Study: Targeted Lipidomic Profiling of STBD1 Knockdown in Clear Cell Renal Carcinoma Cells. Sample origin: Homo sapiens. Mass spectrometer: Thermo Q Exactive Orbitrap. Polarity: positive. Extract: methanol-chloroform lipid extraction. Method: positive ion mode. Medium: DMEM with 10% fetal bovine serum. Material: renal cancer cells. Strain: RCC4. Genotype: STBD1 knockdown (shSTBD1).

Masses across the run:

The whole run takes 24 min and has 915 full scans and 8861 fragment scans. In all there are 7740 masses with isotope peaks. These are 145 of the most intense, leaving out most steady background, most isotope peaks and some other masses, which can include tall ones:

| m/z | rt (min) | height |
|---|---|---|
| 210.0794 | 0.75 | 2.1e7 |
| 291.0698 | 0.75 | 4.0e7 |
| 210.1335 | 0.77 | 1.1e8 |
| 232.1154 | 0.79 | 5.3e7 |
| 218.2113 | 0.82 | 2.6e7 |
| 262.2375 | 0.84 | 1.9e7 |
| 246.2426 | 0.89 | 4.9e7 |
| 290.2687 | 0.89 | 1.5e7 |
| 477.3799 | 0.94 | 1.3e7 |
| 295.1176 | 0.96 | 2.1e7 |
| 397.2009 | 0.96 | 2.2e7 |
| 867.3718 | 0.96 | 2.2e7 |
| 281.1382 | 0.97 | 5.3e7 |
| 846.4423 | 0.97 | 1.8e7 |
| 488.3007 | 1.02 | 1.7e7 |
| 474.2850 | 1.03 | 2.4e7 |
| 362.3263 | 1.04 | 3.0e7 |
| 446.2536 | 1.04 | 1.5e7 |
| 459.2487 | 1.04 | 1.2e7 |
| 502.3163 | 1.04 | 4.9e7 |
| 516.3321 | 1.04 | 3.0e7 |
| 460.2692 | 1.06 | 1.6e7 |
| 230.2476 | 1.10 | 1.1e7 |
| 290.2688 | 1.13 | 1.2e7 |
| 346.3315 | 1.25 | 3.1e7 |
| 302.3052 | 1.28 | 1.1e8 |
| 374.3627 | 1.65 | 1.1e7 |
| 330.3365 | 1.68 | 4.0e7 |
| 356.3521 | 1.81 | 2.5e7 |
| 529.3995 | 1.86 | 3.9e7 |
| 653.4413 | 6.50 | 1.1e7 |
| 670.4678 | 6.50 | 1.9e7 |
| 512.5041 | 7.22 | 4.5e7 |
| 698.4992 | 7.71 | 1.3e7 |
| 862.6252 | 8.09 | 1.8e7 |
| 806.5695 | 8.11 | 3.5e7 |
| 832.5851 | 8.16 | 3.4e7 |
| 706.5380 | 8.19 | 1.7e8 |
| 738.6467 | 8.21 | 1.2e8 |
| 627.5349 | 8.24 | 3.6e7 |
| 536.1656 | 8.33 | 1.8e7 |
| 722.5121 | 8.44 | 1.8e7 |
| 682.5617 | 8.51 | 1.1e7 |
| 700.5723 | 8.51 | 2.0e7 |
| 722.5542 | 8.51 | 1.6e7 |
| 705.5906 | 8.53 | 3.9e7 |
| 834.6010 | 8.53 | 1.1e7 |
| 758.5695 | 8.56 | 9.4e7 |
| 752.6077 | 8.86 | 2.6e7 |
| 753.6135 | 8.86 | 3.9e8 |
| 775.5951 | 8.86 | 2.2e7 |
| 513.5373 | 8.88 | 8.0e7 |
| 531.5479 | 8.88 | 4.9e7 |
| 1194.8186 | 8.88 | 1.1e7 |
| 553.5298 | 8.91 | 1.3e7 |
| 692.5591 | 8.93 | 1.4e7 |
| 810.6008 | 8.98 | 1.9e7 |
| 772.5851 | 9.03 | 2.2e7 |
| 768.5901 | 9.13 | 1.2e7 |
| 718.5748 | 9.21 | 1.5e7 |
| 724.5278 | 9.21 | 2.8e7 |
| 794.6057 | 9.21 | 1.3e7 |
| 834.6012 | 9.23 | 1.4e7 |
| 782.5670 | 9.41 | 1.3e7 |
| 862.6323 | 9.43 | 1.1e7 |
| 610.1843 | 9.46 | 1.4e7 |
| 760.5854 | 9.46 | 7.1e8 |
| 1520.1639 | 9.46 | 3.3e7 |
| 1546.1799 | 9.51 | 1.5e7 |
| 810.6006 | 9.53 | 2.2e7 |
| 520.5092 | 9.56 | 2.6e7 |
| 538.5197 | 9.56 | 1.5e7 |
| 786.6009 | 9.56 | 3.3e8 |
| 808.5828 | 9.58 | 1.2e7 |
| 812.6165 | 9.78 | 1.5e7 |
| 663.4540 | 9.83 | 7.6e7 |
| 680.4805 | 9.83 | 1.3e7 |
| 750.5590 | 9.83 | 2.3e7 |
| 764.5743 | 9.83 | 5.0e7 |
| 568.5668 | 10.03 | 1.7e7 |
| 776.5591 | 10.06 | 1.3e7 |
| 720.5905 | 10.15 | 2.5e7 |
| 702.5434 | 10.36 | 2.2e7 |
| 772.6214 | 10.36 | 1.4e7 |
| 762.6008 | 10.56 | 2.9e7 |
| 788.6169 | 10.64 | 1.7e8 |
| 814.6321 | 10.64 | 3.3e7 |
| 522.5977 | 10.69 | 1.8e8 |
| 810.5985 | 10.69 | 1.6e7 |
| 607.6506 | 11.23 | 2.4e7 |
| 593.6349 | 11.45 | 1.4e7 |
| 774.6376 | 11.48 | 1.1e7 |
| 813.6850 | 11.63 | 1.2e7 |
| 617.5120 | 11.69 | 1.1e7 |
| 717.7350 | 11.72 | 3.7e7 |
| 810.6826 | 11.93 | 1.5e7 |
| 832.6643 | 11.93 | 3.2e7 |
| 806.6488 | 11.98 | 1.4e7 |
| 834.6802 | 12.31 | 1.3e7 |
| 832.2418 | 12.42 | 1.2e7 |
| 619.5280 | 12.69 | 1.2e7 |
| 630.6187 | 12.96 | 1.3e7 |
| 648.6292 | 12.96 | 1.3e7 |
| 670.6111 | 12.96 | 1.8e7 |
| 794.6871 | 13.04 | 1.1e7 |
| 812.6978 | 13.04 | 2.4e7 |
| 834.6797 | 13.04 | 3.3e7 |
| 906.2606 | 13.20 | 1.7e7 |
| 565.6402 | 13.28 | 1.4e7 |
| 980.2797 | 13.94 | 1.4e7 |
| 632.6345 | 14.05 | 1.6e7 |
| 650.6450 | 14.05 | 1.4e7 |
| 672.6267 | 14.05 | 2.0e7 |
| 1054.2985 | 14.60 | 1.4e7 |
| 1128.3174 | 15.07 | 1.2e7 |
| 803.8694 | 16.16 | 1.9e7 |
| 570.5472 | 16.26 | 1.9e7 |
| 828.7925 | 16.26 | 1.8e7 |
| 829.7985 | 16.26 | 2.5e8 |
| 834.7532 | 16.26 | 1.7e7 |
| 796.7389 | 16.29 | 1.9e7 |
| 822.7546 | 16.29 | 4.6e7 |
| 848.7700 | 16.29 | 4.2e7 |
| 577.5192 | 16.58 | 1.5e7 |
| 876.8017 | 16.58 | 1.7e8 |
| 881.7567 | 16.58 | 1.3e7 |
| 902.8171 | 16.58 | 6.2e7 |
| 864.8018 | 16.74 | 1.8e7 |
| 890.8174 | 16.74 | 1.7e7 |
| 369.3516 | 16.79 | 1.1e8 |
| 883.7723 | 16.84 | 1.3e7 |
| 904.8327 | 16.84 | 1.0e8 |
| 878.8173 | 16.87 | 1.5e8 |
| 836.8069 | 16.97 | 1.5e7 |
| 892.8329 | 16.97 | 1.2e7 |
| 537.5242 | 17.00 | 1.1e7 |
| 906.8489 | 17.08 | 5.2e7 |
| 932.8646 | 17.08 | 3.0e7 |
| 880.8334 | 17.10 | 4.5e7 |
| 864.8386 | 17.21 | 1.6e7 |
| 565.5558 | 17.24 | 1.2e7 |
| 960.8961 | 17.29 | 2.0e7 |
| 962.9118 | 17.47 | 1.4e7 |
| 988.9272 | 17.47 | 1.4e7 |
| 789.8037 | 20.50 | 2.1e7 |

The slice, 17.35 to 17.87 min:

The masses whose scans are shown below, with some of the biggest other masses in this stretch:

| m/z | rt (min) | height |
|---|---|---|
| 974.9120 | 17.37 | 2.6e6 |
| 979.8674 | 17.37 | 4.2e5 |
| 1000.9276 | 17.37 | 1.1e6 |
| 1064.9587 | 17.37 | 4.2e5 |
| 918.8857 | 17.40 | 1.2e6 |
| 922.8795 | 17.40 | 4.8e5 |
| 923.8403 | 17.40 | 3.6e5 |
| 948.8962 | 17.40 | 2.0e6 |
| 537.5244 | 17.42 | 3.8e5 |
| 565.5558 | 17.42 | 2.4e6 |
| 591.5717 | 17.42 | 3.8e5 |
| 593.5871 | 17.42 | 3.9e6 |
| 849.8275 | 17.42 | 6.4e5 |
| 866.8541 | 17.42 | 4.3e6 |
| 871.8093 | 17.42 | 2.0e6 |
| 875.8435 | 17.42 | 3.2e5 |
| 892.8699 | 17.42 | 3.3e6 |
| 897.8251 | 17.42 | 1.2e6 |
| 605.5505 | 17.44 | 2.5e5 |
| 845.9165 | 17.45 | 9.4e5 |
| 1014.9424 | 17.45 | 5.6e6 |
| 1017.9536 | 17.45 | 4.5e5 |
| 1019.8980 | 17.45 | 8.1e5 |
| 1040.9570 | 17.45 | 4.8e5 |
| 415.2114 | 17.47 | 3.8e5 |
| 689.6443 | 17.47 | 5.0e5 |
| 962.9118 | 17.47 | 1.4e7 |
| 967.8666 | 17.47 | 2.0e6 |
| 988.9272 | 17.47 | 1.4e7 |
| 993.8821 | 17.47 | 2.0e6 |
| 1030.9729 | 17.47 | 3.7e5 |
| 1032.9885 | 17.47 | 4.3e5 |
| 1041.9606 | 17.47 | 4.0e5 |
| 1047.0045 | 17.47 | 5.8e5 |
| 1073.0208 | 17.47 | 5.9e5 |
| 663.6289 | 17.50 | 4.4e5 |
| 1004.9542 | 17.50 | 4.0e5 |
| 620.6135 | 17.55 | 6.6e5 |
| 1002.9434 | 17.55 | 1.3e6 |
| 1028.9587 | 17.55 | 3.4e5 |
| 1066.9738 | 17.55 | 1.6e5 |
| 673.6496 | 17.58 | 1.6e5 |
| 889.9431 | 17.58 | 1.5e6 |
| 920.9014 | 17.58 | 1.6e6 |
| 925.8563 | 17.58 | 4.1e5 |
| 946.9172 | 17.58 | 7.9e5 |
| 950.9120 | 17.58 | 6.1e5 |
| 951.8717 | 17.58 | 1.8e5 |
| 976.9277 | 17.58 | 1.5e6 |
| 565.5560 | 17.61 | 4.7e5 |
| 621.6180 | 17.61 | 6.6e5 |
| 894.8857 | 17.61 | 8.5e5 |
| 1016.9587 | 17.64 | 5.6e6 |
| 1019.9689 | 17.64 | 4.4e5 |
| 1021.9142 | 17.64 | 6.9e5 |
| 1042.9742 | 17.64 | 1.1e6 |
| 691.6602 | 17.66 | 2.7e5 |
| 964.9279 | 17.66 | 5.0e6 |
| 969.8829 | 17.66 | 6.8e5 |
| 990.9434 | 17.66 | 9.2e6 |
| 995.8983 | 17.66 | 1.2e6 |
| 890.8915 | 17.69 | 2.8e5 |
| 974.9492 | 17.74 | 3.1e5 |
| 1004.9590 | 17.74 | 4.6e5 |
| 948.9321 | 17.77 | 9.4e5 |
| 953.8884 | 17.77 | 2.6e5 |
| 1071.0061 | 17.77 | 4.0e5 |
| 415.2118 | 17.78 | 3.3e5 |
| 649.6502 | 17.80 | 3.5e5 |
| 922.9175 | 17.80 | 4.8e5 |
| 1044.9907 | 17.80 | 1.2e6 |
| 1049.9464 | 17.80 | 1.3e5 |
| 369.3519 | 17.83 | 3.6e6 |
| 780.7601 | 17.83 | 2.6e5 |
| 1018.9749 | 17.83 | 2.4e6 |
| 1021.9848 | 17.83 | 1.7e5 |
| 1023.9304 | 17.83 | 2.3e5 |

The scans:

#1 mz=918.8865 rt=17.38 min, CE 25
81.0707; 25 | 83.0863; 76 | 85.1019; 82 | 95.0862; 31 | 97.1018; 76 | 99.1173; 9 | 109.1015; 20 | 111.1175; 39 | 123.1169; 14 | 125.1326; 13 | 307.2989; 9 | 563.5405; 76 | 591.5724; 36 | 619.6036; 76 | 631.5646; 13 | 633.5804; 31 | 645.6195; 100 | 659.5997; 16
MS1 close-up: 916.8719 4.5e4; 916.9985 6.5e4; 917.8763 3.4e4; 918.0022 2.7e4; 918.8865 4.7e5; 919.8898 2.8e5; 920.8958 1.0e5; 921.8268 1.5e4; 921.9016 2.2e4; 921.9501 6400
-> C59H116NO5+; most likely C59H112O5 as [M+NH4]+. No structure assigned. Estimated probability 0.91.
Peak formulas, by exact mass:
  81.0707 C6H9+
  83.0863 C6H11+
  85.1019 C6H13+
  95.0862 C7H11+
  97.1018 C7H13+
  99.1173 C7H15+
  109.1015 C8H13+
  111.1175 C8H15+
  123.1169 C9H15+
  125.1326 C9H17+
  591.5724 C39H75O3+
  619.6036 C41H79O3+
  645.6195 C43H81O3+

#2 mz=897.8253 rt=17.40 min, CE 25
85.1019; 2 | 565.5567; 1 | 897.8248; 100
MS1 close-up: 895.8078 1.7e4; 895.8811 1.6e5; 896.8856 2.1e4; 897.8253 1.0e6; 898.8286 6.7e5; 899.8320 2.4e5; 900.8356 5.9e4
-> Best ion formula, uncertain: C57H110NaO5+.
Peak formulas, by exact mass:
  85.1019 C6H13+
  565.5567 C37H73O3+
  897.8248 precursor

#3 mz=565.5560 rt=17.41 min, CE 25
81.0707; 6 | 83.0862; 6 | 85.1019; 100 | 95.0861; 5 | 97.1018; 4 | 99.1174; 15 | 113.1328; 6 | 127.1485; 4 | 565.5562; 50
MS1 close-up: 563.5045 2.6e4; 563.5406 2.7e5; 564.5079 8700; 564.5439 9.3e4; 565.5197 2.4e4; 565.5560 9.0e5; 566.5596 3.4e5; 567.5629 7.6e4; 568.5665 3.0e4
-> Comes out with scan 2, whose fragments include this mass, so it may be a piece broken off in the ion source. From this scan alone: Formula only (level 4): ion C37H73O3+; adduct uncertain.
Peak formulas, by exact mass:
  81.0707 C6H9+
  83.0862 C6H11+
  85.1019 C6H13+
  95.0861 C7H11+
  97.1018 C7H13+
  99.1174 C7H15+
  113.1328 C8H17+
  127.1485 C9H19+
  565.5562 precursor

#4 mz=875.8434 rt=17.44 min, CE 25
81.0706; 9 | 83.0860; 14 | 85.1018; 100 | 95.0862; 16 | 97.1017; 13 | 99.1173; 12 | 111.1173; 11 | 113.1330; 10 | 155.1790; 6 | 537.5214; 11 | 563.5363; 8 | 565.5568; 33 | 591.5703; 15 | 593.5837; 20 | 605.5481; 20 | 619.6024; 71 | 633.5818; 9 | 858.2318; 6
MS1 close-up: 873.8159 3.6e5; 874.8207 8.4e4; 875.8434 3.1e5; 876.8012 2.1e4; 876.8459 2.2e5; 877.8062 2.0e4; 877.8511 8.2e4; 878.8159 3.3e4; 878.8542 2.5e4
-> Comes out with scan 2, and together they fit one molecule, C57H110O5, as [M+Na]+ there and [M+H]+ here. The ion is then C57H111O5+.
Peak formulas, by exact mass:
  81.0706 C6H9+
  83.0860 C6H11+
  85.1018 C6H13+
  95.0862 C7H11+
  97.1017 C7H13+
  99.1173 C7H15+
  111.1173 C8H15+
  113.1330 C8H17+
  565.5568 C37H73O3+

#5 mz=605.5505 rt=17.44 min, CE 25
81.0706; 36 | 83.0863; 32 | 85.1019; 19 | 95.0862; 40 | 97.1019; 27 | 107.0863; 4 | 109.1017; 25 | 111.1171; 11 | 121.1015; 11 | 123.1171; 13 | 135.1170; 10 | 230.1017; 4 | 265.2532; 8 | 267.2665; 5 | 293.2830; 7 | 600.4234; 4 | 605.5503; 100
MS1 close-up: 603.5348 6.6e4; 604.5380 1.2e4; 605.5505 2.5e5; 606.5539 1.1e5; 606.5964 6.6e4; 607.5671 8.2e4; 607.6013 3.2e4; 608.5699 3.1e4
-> Composition C39H73O4+; not identified further. Estimated probability 0.99.
Peak formulas, by exact mass:
  81.0706 C6H9+
  83.0863 C6H11+
  85.1019 C6H13+
  95.0862 C7H11+
  97.1019 C7H13+
  107.0863 C8H11+
  109.1017 C8H13+
  111.1171 C8H15+
  121.1015 C9H13+
  123.1171 C9H15+
  135.1170 C10H15+
  265.2532 C18H33O+
  605.5503 precursor

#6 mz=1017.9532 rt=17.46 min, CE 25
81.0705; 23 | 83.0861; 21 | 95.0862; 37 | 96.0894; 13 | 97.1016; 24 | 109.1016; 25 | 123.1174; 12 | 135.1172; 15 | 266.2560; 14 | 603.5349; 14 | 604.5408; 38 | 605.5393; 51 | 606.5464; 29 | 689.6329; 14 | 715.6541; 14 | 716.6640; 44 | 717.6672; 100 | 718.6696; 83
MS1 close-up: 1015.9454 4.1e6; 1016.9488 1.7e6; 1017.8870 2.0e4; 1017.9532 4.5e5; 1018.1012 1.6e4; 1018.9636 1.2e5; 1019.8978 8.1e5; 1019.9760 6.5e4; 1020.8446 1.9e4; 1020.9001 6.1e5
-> Composition C64H125N2O6+; not identified further. This ion alone may not settle the call. Estimated probability 0.92.
Peak formulas, by exact mass:
  81.0705 C6H9+
  83.0861 C6H11+
  95.0862 C7H11+
  97.1016 C7H13+
  109.1016 C8H13+
  123.1174 C9H15+
  135.1172 C10H15+
  603.5349 C34H71N2O6+
  605.5393 C38H71NO4+•
  689.6329 C44H83NO4+•
  717.6672 C46H87NO4+•

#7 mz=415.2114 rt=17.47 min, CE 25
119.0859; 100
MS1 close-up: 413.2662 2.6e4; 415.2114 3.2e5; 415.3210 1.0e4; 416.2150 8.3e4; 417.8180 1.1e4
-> Composition C24H31O6+; not identified further. Estimated probability 0.95.
Peak formulas, by exact mass:
  119.0859 C9H11+
Chance of each structure:
  Schizandrin, COc1cc2c(c(OC)c1OC)-c1c(cc(OC)c(OC)c1OC)CC(C)(O)C(C)C2 as [M+H-H2O]+ (0.27)
  CCc1ccc(C2OC3COC(c4ccc(CC)cc4)OC3C(C(O)CO)O2)cc1 as [M+H]+ (0.03)
  something else (0.70)

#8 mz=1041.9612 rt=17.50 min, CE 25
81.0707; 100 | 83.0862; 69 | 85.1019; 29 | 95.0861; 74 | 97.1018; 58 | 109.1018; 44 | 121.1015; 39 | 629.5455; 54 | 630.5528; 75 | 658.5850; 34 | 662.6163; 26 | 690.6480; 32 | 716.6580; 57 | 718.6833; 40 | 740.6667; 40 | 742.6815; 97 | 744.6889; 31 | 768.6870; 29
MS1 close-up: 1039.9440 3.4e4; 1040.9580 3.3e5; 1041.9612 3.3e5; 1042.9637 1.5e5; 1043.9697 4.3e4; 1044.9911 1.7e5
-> Composition C67H126NO6+; not identified further. What was isolated is the M+1 isotope of that ion.

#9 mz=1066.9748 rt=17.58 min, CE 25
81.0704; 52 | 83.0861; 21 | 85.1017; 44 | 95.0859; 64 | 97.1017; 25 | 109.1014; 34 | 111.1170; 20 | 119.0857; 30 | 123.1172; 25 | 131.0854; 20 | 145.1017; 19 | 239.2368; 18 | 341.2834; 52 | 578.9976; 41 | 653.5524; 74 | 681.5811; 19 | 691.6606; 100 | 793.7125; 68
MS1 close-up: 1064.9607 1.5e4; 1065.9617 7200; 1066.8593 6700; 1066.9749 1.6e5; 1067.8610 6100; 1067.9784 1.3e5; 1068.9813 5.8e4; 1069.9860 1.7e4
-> Best ion formula, uncertain: C69H128NO6+. Estimated probability 0.89.
Peak formulas, by exact mass:
  81.0704 C6H9+
  83.0861 C6H11+
  85.1017 C6H13+
  95.0859 C7H11+
  97.1017 C7H13+
  109.1014 C8H13+
  111.1170 C8H15+
  119.0857 C9H11+
  123.1172 C9H15+
  131.0854 C10H11+
  145.1017 C11H13+
  653.5524 C43H73O4+
  793.7125 C53H93O4+

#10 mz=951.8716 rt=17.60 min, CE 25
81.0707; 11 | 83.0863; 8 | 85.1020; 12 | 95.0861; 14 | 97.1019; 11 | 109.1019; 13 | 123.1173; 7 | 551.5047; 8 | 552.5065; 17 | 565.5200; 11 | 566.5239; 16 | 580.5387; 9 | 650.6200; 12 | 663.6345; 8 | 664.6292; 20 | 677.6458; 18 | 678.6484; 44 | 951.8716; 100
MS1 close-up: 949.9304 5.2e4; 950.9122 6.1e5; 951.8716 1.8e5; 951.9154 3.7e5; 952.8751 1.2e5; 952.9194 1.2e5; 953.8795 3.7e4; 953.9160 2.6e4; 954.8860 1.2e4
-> Best ion formula, uncertain: C61H116NaO5+. This ion alone may not settle the call. The spectrum may be mixed.

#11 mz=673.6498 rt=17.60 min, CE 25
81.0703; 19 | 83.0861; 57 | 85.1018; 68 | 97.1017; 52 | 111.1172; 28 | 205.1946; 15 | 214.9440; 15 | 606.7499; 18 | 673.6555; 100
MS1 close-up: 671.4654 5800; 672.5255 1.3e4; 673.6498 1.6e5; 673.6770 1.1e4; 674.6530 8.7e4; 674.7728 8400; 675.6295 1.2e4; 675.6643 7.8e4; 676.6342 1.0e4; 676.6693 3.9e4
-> Level 4: C45H85O3+.
Peak formulas, by exact mass:
  81.0703 C6H9+
  83.0861 C6H11+
  85.1018 C6H13+
  97.1017 C7H13+
  111.1172 C8H15+
  673.6555 precursor

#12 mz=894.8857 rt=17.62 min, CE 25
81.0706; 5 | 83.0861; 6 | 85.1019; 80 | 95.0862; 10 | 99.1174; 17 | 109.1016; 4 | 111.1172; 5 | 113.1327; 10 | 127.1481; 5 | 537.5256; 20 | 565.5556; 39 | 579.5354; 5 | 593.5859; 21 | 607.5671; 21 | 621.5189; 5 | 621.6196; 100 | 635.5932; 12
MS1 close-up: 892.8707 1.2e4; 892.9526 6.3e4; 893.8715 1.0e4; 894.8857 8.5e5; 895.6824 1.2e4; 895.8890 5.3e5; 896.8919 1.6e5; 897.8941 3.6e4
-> Best ion formula, uncertain: C57H116NO5+.
Peak formulas, by exact mass:
  81.0706 C6H9+
  83.0861 C6H11+
  85.1019 C6H13+
  95.0862 C7H11+
  99.1174 C7H15+
  109.1016 C8H13+
  111.1172 C8H15+
  113.1327 C8H17+
  127.1481 C9H19+
  537.5256 C35H69O3+
  621.6196 C41H81O3+

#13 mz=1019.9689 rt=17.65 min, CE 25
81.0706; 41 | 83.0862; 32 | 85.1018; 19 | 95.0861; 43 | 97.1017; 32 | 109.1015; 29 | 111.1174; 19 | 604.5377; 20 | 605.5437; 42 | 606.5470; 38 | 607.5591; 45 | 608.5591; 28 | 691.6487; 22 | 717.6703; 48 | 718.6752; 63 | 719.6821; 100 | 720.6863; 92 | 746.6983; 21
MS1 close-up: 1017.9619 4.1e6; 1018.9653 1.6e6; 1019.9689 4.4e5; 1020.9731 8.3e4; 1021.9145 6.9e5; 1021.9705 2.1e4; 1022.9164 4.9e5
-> Composition C64H127N2O6+; not identified further. This ion alone may not settle the call. Estimated probability 0.97.
Peak formulas, by exact mass:
  81.0706 C6H9+
  83.0862 C6H11+
  85.1018 C6H13+
  95.0861 C7H11+
  97.1017 C7H13+
  109.1015 C8H13+
  111.1174 C8H15+
  606.5470 C38H72NO4+
  718.6752 C46H88NO4+

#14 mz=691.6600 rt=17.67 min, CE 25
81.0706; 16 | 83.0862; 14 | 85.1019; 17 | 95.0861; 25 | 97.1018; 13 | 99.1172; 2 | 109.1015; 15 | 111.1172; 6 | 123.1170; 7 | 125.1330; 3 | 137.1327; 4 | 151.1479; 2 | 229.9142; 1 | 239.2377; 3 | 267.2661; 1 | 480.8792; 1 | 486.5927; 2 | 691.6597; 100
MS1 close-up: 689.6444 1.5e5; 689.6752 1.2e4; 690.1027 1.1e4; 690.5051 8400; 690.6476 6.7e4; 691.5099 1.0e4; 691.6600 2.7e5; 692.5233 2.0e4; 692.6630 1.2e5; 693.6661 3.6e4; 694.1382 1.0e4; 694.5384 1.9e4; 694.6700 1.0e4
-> The ion is best explained as C45H87O4+.
Peak formulas, by exact mass:
  81.0706 C6H9+
  83.0862 C6H11+
  85.1019 C6H13+
  95.0861 C7H11+
  97.1018 C7H13+
  99.1172 C7H15+
  109.1015 C8H13+
  111.1172 C8H15+
  123.1170 C9H15+
  125.1330 C9H17+
  137.1327 C10H17+
  151.1479 C11H19+
  239.2377 C16H31O+
  691.6597 precursor

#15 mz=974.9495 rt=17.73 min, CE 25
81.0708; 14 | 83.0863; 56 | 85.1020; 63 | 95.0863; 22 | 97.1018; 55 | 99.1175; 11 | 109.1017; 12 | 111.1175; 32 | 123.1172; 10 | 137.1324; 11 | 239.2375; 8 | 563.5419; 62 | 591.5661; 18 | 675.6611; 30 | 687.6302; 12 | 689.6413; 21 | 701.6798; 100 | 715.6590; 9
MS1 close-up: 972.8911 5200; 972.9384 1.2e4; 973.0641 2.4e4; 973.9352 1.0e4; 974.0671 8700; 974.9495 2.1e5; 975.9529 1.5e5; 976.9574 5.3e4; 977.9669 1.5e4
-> Best ion formula, uncertain: C63H124NO5+. Estimated probability 0.82.
Peak formulas, by exact mass:
  81.0708 C6H9+
  83.0863 C6H11+
  85.1020 C6H13+
  95.0863 C7H11+
  97.1018 C7H13+
  99.1175 C7H15+
  109.1017 C8H13+
  111.1175 C8H15+
  123.1172 C9H15+
  137.1324 C10H17+
  239.2375 C16H31O+
  563.5419 C37H71O3+

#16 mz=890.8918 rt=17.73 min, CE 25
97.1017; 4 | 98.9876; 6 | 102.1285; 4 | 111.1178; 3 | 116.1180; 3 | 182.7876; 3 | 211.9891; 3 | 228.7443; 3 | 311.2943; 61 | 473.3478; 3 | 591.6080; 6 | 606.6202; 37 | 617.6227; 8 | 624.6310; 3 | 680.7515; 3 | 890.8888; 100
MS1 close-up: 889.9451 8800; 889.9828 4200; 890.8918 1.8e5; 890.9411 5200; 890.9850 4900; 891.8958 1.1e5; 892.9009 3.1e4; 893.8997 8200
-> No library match. No confident formula. Fragments with one fitting formula: 102.1285 C6H16N+, 97.1017 C7H13+.

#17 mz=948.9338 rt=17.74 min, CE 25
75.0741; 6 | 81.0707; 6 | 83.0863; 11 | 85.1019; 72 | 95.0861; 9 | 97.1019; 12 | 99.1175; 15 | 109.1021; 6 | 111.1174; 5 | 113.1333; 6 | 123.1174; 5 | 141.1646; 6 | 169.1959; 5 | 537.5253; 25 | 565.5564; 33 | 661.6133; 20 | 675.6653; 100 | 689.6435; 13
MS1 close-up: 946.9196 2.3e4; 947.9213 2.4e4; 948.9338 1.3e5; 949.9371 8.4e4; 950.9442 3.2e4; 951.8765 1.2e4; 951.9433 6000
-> Best ion formula, uncertain: C61H122NO5+. Estimated probability 0.88.
Peak formulas, by exact mass:
  81.0707 C6H9+
  83.0863 C6H11+
  85.1019 C6H13+
  95.0861 C7H11+
  97.1019 C7H13+
  99.1175 C7H15+
  109.1021 C8H13+
  111.1174 C8H15+
  113.1333 C8H17+
  123.1174 C9H15+
  141.1646 C10H21+
  169.1959 C12H25+
  537.5253 C35H69O3+
  565.5564 C37H73O3+

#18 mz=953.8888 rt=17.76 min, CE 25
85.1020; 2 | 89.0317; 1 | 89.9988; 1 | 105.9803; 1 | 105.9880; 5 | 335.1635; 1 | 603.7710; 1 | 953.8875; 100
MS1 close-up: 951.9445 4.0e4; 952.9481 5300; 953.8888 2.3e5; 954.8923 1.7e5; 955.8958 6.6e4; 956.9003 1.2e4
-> Best ion formula, uncertain: C61H118NaO5+. This ion alone may not settle the call.

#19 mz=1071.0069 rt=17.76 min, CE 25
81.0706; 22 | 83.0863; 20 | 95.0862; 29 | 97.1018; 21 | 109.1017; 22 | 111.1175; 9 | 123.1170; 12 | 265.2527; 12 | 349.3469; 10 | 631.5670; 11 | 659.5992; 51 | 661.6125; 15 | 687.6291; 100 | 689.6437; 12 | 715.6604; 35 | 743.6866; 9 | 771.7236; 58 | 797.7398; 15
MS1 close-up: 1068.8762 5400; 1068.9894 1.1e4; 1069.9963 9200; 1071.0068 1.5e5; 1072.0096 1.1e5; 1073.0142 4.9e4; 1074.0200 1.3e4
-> Composition C69H132NO6+; not identified further.

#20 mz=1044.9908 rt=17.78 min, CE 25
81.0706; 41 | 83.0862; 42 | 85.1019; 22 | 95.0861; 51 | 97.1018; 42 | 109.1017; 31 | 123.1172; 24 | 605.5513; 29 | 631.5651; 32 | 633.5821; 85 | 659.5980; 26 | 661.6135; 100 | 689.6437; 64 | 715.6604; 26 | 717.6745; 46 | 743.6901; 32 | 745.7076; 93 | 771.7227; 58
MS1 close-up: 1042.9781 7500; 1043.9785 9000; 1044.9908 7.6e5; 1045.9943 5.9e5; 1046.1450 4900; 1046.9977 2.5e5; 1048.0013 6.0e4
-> Composition C67H130NO6+; not identified further.

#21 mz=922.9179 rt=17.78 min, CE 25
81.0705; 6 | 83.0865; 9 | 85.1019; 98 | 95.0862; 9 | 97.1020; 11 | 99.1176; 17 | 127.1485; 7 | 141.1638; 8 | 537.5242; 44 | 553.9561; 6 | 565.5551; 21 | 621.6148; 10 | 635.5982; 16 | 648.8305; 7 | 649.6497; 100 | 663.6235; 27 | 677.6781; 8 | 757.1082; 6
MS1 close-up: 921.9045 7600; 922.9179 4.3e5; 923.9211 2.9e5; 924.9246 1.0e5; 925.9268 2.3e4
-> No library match. No confident formula. Fragments with one fitting formula: 127.1485 C9H19+, 99.1176 C7H15+, 97.1020 C7H13+, 95.0862 C7H11+, 85.1019 C6H13+, 81.0705 C6H9+.

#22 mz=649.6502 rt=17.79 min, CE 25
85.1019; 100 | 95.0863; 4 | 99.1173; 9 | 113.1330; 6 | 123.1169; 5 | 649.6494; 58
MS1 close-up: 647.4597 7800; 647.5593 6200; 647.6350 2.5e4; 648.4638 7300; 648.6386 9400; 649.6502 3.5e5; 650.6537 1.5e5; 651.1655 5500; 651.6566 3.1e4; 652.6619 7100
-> Precursor ion composition C43H85O3+; no structure assigned.
Peak formulas, by exact mass:
  85.1019 C6H13+
  95.0863 C7H11+
  99.1173 C7H15+
  113.1330 C8H17+
  123.1169 C9H15+
  649.6494 precursor

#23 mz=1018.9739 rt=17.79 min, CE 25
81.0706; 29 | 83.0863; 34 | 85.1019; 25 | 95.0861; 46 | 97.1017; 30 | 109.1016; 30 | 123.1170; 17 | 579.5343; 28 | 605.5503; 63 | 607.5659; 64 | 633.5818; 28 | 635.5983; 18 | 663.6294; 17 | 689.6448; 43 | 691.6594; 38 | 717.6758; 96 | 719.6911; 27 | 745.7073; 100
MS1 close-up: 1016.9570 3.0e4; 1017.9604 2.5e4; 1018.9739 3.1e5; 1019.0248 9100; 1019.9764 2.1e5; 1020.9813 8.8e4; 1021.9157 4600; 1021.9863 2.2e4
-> Level 3: TG 62:1 | C65H124O6 | [M+NH4]+.
Peak formulas, by exact mass:
  81.0706 C6H9+
  83.0863 C6H11+
  85.1019 C6H13+
  95.0861 C7H11+
  97.1017 C7H13+
  109.1016 C8H13+
  123.1170 C9H15+

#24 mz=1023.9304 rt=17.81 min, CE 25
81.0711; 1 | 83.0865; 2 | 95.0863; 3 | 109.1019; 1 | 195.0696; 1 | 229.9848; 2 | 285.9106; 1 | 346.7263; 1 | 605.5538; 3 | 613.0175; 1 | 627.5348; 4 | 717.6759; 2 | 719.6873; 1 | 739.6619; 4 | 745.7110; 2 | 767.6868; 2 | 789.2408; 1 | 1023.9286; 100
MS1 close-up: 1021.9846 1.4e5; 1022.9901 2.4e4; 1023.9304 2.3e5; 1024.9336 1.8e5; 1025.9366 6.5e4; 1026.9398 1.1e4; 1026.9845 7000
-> Comes out with scan 23, and the two masses fit one molecule, C65H124O6, as [M+NH4]+ there and [M+Na]+ here. The ion is then C65H124NaO6+.
Peak formulas, by exact mass:
  81.0711 C6H9+
  83.0865 C6H11+
  95.0863 C7H11+
  109.1019 C8H13+
  605.5538 C39H73O4+
  627.5348 C39H72NaO4+
  717.6759 C45H90NaO4+
  739.6619 C47H88NaO4+
  745.7110 C49H93O4+
  1023.9286 precursor

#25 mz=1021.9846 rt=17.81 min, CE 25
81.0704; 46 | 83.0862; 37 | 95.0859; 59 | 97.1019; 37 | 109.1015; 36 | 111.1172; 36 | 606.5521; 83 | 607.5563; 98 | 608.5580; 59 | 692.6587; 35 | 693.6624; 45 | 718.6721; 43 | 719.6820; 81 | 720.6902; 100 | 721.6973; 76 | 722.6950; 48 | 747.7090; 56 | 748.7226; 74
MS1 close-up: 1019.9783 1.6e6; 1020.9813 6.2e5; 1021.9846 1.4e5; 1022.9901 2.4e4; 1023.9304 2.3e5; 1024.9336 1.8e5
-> Best ion formula, uncertain: C64H129N2O6+. This ion alone may not settle the call. Estimated probability 0.85.
Peak formulas, by exact mass:
  81.0704 C6H9+
  83.0862 C6H11+
  95.0859 C7H11+
  97.1019 C7H13+
  109.1015 C8H13+
  111.1172 C8H15+
  692.6587 C44H86NO4+
  720.6902 C46H90NO4+
  748.7226 C48H94NO4+

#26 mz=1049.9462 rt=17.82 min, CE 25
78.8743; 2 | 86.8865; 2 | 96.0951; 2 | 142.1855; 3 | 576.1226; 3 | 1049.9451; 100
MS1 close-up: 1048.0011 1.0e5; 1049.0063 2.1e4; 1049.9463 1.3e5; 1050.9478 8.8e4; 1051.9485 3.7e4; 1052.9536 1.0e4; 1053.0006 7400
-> Composition C67H126NaO6+; not identified further. This ion alone may not settle the call.

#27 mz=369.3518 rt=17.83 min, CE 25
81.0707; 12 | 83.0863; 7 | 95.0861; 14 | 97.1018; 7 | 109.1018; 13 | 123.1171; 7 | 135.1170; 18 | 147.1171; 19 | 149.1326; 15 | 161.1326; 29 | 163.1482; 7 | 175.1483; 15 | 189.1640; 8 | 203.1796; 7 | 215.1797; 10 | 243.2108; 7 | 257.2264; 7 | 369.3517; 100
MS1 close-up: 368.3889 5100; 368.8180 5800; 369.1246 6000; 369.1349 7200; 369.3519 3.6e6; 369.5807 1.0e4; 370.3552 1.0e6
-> Tentatively Cholesterol, CC(C)CCCC(C)C1CCC2C3CC=C4CC(O)CCC4(C)C3CCC12C (C27H46O, [M+H-H2O]+). Estimated probability 0.55.
Peak formulas, by exact mass:
  81.0707 C6H9+
  83.0863 C6H11+
  95.0861 C7H11+
  97.1018 C7H13+
  109.1018 C8H13+
  123.1171 C9H15+
  135.1170 C10H15+
  147.1171 C11H15+
  149.1326 C11H17+
  161.1326 C12H17+
  163.1482 C12H19+
  175.1483 C13H19+
  189.1640 C14H21+
  203.1796 C15H23+
  215.1797 C16H23+
  369.3517 precursor
Chance of each structure for C27H46O [M+H-H2O]+:
  Cholesterol, CC(C)CCCC(C)C1CCC2C3CC=C4CC(O)CCC4(C)C3CCC12C (0.55)
  something else (0.45)

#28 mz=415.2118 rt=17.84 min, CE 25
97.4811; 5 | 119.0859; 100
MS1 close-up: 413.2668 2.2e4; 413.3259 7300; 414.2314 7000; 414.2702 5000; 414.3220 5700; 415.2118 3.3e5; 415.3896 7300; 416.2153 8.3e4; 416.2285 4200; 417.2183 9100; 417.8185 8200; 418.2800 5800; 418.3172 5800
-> Composition C24H31O6+; not identified further. A better scan would help confirm this. Estimated probability 0.94.
Peak formulas, by exact mass:
  119.0859 C9H11+

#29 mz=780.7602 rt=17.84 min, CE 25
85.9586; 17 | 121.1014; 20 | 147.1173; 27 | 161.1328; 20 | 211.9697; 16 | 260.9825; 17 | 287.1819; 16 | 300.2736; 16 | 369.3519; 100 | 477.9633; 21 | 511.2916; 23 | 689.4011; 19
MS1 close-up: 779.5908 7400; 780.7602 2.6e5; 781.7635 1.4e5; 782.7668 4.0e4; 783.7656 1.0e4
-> Best ion formula, uncertain: C53H98NO2+.

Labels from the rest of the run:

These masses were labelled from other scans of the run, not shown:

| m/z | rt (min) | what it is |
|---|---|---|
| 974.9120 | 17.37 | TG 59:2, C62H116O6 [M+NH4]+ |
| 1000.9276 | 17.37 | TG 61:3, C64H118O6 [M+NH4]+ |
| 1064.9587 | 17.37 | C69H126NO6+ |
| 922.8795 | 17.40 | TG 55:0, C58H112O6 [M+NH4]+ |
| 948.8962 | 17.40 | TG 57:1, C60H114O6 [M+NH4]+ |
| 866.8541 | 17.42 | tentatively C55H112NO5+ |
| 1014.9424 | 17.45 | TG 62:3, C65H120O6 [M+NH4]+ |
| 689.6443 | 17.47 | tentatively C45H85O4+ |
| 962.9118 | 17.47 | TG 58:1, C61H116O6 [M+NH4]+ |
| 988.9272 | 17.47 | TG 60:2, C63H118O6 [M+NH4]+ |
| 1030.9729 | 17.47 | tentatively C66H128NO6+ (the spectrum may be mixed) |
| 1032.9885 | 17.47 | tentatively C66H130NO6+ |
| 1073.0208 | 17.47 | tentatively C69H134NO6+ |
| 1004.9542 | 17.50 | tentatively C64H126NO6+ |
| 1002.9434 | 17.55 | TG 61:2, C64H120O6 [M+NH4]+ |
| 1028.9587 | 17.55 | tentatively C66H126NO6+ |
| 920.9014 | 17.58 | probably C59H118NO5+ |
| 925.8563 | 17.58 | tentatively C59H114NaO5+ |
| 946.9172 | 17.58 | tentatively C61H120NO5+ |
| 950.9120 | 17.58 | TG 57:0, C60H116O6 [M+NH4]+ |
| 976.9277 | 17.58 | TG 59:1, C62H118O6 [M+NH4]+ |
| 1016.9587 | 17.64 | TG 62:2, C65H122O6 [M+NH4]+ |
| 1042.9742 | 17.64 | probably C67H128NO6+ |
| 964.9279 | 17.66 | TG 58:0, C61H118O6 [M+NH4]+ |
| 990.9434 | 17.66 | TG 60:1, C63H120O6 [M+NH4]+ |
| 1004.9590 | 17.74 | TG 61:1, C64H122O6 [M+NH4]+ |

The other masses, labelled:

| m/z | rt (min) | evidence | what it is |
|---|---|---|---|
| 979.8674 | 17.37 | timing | probably [M+Na]+ of the molecule that gives 974.9120 (TG 59:2) |
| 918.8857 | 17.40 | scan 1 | probably C59H112O5 [M+NH4]+ |
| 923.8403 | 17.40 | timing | probably [M+Na]+ of the molecule that gives 918.8857 (C59H112O5) |
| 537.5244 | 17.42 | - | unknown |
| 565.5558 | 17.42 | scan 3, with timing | C37H73O3+, probably an in-source fragment of the molecule that gives 897.8251 (tentatively C57H110O5) |
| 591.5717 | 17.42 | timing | probably an in-source fragment of the molecule that gives 918.8857 (C59H112O5) |
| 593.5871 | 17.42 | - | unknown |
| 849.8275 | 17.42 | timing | probably [M+H]+ of the molecule that gives 866.8541 (tentatively C55H108O5) |
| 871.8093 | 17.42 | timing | probably [M+Na]+ of the molecule that gives 866.8541 (tentatively C55H108O5) |
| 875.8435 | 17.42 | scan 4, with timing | probably [M+H]+ of the molecule that gives 897.8251 (tentatively C57H110O5) |
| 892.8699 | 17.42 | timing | probably [M+NH4]+ of the molecule that gives 897.8251 (tentatively C57H110O5) |
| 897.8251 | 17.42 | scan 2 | tentatively C57H110NaO5+, which with 875.8435, 892.8699 and 565.5558 fits [M+Na]+ of C57H110O5 |
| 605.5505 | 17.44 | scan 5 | C39H73O4+ |
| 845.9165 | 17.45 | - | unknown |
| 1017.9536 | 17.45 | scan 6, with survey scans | probably an isotope peak of 1014.9424, and not the ion that its scan alone suggests |
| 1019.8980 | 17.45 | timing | probably [M+Na]+ of the molecule that gives 1014.9424 (TG 62:3) |
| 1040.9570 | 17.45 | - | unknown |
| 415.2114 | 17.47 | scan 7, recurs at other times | C24H31O6+ (perhaps background, or a peak's tail) |
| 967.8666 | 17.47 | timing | probably [M+Na]+ of the molecule that gives 962.9118 (TG 58:1) |
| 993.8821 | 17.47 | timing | probably [M+Na]+ of the molecule that gives 988.9272 (TG 60:2) |
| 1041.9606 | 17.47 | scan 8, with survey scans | probably an isotope peak of 1040.9570 |
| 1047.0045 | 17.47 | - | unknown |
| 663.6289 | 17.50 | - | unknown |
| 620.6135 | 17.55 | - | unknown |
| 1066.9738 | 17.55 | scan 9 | tentatively C69H128NO6+ |
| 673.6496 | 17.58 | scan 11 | C45H85O3+ |
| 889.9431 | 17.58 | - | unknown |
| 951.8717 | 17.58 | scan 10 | tentatively C61H116NaO5+ (the spectrum may be mixed) |
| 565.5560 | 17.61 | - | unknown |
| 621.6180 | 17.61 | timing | probably an in-source fragment of the molecule that gives 894.8857 (tentatively C57H116NO5+) |
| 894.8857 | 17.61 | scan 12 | tentatively C57H116NO5+ |
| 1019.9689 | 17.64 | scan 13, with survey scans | probably an isotope peak of 1016.9587, and not the ion that its scan alone suggests |
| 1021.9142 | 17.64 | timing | probably [M+Na]+ of the molecule that gives 1016.9587 (TG 62:2) |
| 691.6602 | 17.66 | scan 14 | C45H87O4+ |
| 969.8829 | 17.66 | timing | probably [M+Na]+ of the molecule that gives 964.9279 (TG 58:0) |
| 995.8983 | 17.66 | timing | probably [M+Na]+ of the molecule that gives 990.9434 (TG 60:1) |
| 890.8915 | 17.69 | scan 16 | unknown |
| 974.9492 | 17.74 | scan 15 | tentatively C63H124NO5+ |
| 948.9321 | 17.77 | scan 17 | tentatively C61H122NO5+ |
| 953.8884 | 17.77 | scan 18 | tentatively C61H118NaO5+ |
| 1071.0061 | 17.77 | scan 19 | probably C69H132NO6+ |
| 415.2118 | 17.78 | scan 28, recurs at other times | probably C24H31O6+ (perhaps background, or a peak's tail) |
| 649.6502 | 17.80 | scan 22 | C43H85O3+ |
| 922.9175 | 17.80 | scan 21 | unknown |
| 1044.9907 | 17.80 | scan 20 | probably C67H130NO6+ |
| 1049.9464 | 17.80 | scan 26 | probably C67H126NaO6+ |
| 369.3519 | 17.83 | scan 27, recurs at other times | tentatively Cholesterol, C27H46O [M+H-H2O]+ (perhaps background, or a peak's tail) |
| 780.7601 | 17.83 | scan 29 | tentatively C53H98NO2+ |
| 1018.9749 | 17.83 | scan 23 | TG 62:1, C65H124O6 [M+NH4]+ |
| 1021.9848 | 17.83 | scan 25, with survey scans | probably an isotope peak of 1018.9749, and not the ion that its scan alone suggests |
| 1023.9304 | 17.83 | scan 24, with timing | probably [M+Na]+ of the molecule that gives 1018.9749 (TG 62:1) |

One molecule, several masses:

- At 17.37 min, 2 masses probably come from one molecule, TG 59:2 (C62H116O6): 974.9120 [M+NH4]+ and 979.8674 [M+Na]+.
- At 17.40 min, 3 masses probably come from one molecule, C59H112O5: 918.8857 [M+NH4]+, 923.8403 [M+Na]+ and 591.5717 fragment.
- At 17.42 min, 4 masses probably come from one molecule, C57H110O5: 897.8251 [M+Na]+, 875.8435 [M+H]+, 892.8699 [M+NH4]+ and 565.5558 fragment.
- At 17.42 min, 3 masses probably come from one molecule, C55H108O5: 866.8541 [M+NH4]+, 849.8275 [M+H]+ and 871.8093 [M+Na]+.
- At 17.45 min, 2 masses probably come from one molecule, TG 62:3 (C65H120O6): 1014.9424 [M+NH4]+ and 1019.8980 [M+Na]+.
- At 17.47 min, 2 masses probably come from one molecule, TG 58:1 (C61H116O6): 962.9118 [M+NH4]+ and 967.8666 [M+Na]+.
- At 17.47 min, 2 masses probably come from one molecule, TG 60:2 (C63H118O6): 988.9272 [M+NH4]+ and 993.8821 [M+Na]+.
- At 17.64 min, 2 masses probably come from one molecule, TG 62:2 (C65H122O6): 1016.9587 [M+NH4]+ and 1021.9142 [M+Na]+.
- At 17.66 min, 2 masses probably come from one molecule, TG 60:1 (C63H120O6): 990.9434 [M+NH4]+ and 995.8983 [M+Na]+.
- At 17.66 min, 2 masses probably come from one molecule, TG 58:0 (C61H118O6): 964.9279 [M+NH4]+ and 969.8829 [M+Na]+.
- At 17.83 min, 2 masses probably come from one molecule, TG 62:1 (C65H124O6): 1018.9749 [M+NH4]+ and 1023.9304 [M+Na]+.